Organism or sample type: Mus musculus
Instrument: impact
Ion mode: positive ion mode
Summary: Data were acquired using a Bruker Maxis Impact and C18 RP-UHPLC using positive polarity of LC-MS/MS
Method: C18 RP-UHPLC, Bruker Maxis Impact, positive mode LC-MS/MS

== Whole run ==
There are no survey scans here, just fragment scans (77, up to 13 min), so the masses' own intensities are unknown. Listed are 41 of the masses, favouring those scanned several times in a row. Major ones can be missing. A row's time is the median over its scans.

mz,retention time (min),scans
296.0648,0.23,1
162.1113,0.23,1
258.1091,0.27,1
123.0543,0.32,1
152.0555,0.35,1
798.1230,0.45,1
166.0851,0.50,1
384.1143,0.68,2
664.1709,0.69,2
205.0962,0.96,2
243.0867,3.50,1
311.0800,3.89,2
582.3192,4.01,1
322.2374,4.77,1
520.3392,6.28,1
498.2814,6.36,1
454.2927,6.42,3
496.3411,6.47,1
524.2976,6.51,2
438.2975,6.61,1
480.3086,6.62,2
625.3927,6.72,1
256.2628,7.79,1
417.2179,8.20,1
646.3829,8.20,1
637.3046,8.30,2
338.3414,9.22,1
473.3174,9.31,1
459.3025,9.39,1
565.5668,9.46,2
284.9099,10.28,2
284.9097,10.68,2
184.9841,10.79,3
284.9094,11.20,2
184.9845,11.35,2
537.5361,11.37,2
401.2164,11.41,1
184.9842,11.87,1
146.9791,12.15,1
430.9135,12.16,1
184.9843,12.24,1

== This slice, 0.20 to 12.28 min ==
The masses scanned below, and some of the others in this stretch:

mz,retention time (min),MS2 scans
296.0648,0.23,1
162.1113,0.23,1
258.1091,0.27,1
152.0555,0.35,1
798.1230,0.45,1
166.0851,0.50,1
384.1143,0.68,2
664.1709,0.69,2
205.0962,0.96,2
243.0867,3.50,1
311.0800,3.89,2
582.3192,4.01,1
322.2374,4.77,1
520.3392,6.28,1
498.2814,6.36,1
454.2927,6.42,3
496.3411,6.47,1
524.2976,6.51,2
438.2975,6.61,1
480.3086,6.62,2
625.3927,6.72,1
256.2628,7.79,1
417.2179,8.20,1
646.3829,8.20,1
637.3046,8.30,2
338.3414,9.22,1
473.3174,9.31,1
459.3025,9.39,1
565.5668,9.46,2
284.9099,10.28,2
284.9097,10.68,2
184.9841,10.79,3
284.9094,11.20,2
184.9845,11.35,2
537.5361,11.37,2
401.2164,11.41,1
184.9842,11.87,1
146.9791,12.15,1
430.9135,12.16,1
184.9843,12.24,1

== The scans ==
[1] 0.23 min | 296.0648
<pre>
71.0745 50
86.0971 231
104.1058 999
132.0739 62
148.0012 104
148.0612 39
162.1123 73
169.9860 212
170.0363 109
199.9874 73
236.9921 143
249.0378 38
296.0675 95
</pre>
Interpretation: [M+K]+ of C8H20NO6P, probably Glycero-3-phosphocholine, C[N+](C)(C)CCOP(=O)([O-])OCC(O)CO. Confidence 0.80. Likely class: Glycerophospholipids.
Structure candidates for C8H20NO6P [M+K]+, most likely first: 0.80 Glycero-3-phosphocholine, C[N+](C)(C)CCOP(=O)([O-])OCC(O)CO; 0.20 other
Peak formulas, by exact mass: 86.0971 = C5H12N+; 104.1058 = C5H14NO+ choline; 162.1123 = C7H16NO3+ (CH4KO3P lost); 199.9874 = C5H8KNO3P+; 236.9921 = C5H11KO6P+ (piece *CCOP(=O)([O-])OCC(O)CO); 296.0675 = precursor

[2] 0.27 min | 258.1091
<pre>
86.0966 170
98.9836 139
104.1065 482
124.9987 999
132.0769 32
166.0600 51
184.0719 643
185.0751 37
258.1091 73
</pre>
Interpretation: Elutes with scan 1, and together they fit one molecule, C8H20NO6P, as [M+K]+ there and [M+H]+ here. [M+H]+ of Glycero-3-phosphocholine (C8H20NO6P); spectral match. [N+](C)(C)(C)CCOP(=O)([O-])OCC(O)CO. Compound class: Lipids and lipid-like molecules > Glycerophospholipids.
Peak formulas, by exact mass: 86.0966 = C5H12N+ (C3H9O6P lost); 98.9836 = H4O4P+ (C8H17NO2 lost); 104.1065 = C5H14NO+ choline; 124.9987 = C2H6O4P+ (C6H15NO2 lost); 166.0600 = C5H13NO3P+ (piece *P(=O)([O-])OCC[N+](C)(C)C); 184.0719 = C5H15NO4P+ phosphocholine head group; 258.1091 = precursor

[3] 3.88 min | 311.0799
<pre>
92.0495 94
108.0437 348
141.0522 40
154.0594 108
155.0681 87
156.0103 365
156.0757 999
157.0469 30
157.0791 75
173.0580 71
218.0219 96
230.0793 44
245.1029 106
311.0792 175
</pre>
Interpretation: [M+H]+ of C12H14N4O4S, probably Sulfadimethoxine, COc1cc(NS(=O)(=O)c2ccc(N)cc2)nc(OC)n1. Confidence 0.79. Likely class: Benzene and substituted derivatives.
Structure candidates for C12H14N4O4S [M+H]+, most likely first: 0.79 Sulfadimethoxine, COc1cc(NS(=O)(=O)c2ccc(N)cc2)nc(OC)n1; 0.09 sulphamoprine, COc1cc(OC)nc(NS(=O)(=O)c2ccc(N)cc2)n1; 0.05 Sulfadoxine, COc1ncnc(NS(=O)(=O)c2ccc(N)cc2)c1OC; 0.07 other
Peak formulas, by exact mass: 92.0495 = C6H6N+ (piece *c1ccc(N)cc1); 108.0437 = C6H6NO+; 154.0594 = C6H8N3O2+ (piece *Nc1cc(OC)nc(OC)n1); 156.0103 = C6H6NO2S+ (piece *S(=O)(=O)c1ccc(N)cc1); 156.0757 = C6H10N3O2+ (piece *Nc1cc(OC)nc(OC)n1); 218.0219 = C6H8N3O4S+ (piece *S(=O)(=O)Nc1cc(OC)nc(OC)n1); 245.1029 = C12H13N4O2+ (H2O2S lost); 311.0792 = precursor

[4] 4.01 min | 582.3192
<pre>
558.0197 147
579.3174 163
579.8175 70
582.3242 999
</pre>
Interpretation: Tentative composition C31H42N5O6+. The selected precursor is its M+2 isotope peak.

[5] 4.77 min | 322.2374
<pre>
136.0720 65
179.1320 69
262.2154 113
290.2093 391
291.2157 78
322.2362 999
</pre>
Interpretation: Tentatively methyl 12-(5-hydroxy-6-methyl-2-pyridinyl)dodecanoate, COC(=O)CCCCCCCCCCCc1ccc(O)c(C)n1 or a related isomer (C19H31NO3, [M+H]+). Confidence 0.51.
Structure candidates for C19H31NO3 [M+H]+, most likely first: 0.27 methyl 12-(5-hydroxy-6-methyl-2-pyridinyl)dodecanoate, COC(=O)CCCCCCCCCCCc1ccc(O)c(C)n1; 0.73 other
Peak formulas, by exact mass: 262.2154 = C17H28NO+ (C2H4O2 lost); 290.2093 = C18H28NO2+ (CH4O lost); 322.2362 = precursor

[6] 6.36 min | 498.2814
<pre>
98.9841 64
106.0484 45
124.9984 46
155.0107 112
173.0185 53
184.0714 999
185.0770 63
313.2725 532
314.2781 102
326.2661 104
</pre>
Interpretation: A weak lead: LPS 16:0, C22H44NO9P, [M+H]+. Confidence 0.69.
Peak formulas, by exact mass: 98.9841 = H4O4P+; 106.0484 = C3H8NO3+; 124.9984 = C2H6O4P+; 173.0185 = C3H10O6P+; 184.0714 = C5H15NO4P+; 313.2725 = C19H37O3+ (C3H8NO6P lost); 326.2661 = C19H36NO3+ (C3H9O6P lost)

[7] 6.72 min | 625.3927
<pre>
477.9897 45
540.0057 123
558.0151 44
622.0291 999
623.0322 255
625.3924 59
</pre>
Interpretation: Tentative composition C32H58NaO10+. Another ion of the same compound would help confirm this. Much of the strong signal is not assigned to this ion.

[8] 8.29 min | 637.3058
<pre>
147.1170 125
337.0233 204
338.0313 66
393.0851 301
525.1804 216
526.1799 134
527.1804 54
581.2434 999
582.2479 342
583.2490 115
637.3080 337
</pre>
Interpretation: Losses from the precursor: C4H8 to 581.2434. Candidate ion formulas, none certain: C27H50NaO15+ 0.11. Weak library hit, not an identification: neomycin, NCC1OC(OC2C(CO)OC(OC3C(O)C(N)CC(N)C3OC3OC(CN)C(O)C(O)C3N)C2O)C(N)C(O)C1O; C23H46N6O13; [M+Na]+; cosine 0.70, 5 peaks.

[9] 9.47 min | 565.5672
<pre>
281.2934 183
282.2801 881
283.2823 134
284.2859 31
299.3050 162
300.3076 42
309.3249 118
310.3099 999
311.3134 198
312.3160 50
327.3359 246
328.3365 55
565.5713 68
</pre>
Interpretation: Likely N-[2-(hexadecanoylamino)ethyl]octadecanamide, CCCCCCCCCCCCCCCCCC(=O)NCCNC(=O)CCCCCCCCCCCCCCC or a close isomer (C36H72N2O2, [M+H]+). Confidence 0.73. Likely class: Fatty Acyls.
Peak formulas, by exact mass: 281.2934 = C18H37N2+; 282.2801 = C18H36NO+; 299.3050 = C18H39N2O+; 309.3249 = C20H41N2+; 310.3099 = C20H40NO+; 327.3359 = C20H43N2O+

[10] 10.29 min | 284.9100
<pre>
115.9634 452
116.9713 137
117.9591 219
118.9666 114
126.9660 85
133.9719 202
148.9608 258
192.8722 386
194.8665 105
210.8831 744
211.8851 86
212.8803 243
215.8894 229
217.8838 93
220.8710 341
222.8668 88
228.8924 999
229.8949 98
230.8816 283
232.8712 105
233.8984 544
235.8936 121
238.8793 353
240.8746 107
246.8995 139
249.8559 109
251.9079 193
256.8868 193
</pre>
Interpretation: Likely inorganic or metal-containing ion. Confidence 0.80.

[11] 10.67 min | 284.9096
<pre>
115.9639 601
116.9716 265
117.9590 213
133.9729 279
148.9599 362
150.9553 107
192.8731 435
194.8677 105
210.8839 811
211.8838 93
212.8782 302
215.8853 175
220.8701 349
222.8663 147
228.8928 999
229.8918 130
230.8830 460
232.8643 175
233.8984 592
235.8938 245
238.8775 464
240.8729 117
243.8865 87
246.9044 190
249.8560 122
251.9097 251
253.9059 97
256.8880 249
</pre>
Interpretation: Likely inorganic or metal-containing ion. Confidence 0.80.

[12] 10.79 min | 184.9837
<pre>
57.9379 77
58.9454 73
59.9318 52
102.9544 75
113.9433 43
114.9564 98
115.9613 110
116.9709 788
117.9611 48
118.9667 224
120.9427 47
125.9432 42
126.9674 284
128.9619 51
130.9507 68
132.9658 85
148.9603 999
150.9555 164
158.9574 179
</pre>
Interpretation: Likely inorganic or metal-containing ion. Confidence 0.80.

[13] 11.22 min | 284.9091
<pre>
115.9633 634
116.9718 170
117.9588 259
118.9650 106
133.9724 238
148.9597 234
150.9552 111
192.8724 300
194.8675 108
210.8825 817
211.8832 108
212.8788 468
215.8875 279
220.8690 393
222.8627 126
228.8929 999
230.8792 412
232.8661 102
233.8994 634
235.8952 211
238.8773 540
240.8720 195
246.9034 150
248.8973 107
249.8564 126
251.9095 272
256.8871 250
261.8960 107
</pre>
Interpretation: Likely inorganic or metal-containing ion. Confidence 0.80.

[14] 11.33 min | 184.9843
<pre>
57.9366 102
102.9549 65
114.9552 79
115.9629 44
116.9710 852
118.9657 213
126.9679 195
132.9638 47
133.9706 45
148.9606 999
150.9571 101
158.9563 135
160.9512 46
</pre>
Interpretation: Likely inorganic or metal-containing ion. Confidence 0.80.

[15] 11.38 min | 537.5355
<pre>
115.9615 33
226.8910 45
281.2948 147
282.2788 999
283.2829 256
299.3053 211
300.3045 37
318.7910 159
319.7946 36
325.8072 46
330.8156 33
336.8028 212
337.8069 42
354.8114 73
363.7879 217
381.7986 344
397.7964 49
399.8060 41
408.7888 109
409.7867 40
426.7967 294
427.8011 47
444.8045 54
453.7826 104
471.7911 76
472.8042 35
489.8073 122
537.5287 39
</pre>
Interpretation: Tentatively N-[2-(hexadecanoylamino)ethyl]hexadecanamide, CCCCCCCCCCCCCCCC(=O)NCCNC(=O)CCCCCCCCCCCCCCC or a related isomer (C34H68N2O2, [M+H]+). Much of the strong signal is not assigned to this ion.

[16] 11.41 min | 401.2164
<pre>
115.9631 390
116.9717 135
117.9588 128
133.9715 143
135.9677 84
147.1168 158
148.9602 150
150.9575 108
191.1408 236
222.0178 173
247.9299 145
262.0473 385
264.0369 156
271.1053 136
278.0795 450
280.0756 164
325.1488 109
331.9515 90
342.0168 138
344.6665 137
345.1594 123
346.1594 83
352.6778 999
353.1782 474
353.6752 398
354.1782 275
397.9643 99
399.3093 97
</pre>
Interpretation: Likely metal adduct ion. Confidence 0.53.

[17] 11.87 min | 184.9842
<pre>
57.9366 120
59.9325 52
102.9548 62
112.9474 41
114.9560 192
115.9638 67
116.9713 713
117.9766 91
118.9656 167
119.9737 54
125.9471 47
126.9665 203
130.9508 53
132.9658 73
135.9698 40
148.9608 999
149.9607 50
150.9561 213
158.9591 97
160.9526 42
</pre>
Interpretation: Likely inorganic or metal-containing ion. Confidence 0.80.

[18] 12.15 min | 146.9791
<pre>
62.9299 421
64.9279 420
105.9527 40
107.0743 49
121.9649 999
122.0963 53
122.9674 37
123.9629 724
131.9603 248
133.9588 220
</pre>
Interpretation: Likely inorganic or metal-containing ion. Confidence 0.80.

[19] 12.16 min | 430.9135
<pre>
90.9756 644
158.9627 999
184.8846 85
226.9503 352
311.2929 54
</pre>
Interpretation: Likely salt cluster ion. Confidence 0.80.

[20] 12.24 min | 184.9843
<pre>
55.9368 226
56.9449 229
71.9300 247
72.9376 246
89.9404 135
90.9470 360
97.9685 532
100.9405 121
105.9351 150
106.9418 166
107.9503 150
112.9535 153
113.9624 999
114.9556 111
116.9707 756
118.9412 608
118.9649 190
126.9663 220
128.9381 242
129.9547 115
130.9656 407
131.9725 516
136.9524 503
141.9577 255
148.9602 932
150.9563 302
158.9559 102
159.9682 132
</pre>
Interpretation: Likely inorganic or metal-containing ion. This scan alone may not settle the call. Confidence 0.78.

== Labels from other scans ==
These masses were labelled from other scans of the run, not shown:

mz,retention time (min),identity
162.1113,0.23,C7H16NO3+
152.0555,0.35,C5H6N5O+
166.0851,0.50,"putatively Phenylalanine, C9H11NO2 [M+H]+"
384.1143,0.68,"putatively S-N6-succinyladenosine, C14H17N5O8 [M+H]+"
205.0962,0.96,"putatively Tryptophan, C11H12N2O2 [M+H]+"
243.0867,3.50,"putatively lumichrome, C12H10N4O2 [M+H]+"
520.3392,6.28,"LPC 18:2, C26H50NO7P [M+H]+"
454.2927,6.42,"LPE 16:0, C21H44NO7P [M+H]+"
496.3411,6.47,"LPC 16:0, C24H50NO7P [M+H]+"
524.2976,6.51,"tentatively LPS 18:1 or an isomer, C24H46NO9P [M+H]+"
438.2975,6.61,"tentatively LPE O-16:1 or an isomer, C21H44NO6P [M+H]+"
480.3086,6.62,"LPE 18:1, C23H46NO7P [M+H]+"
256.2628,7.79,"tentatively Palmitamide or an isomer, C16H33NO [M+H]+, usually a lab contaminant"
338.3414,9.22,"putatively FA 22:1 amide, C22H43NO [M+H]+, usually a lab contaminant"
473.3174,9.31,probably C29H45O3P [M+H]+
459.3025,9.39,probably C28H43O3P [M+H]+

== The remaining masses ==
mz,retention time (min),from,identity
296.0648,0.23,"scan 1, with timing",probably [M+K]+ of the molecule that gives 258.1091 (putatively Glycero-3-phosphocholine)
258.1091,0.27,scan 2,"putatively Glycero-3-phosphocholine, C8H20NO6P [M+H]+"
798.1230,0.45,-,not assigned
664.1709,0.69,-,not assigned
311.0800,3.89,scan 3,"likely Sulfadimethoxine, C12H14N4O4S [M+H]+, often an added standard"
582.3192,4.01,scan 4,perhaps an isotope peak of C31H42N5O6+
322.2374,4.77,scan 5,"tentatively methyl 12-(5-hydroxy-6-methyl-2-pyridinyl)dodecanoate or an isomer, C19H31NO3 [M+H]+"
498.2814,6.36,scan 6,"tentatively LPS 16:0, C22H44NO9P [M+H]+"
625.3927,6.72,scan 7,tentatively C32H58NaO10+ (the spectrum may be mixed)
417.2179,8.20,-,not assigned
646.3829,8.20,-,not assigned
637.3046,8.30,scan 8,not assigned
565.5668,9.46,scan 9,"likely N-[2-(hexadecanoylamino)ethyl]octadecanamide or an isomer, C36H72N2O2 [M+H]+, usually a lab contaminant"
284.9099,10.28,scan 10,probably an inorganic or metal-containing ion
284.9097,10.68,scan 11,probably an inorganic or metal-containing ion
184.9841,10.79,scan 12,probably an inorganic or metal-containing ion
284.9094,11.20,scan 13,probably an inorganic or metal-containing ion
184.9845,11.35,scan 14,probably an inorganic or metal-containing ion
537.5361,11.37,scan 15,"tentatively N-[2-(hexadecanoylamino)ethyl]hexadecanamide or an isomer, C34H68N2O2 [M+H]+ (the spectrum may be mixed), usually a lab contaminant"
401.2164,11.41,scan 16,probably a metal adduct ion
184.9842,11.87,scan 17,probably an inorganic or metal-containing ion
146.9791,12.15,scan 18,probably an inorganic or metal-containing ion
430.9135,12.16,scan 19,probably a salt cluster ion
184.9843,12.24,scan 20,probably an inorganic or metal-containing ion

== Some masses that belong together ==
- At 0.27 min, 2 masses probably come from one molecule, putatively Glycero-3-phosphocholine (C8H20NO6P): 258.1091 [M+H]+ and 296.0648 [M+K]+.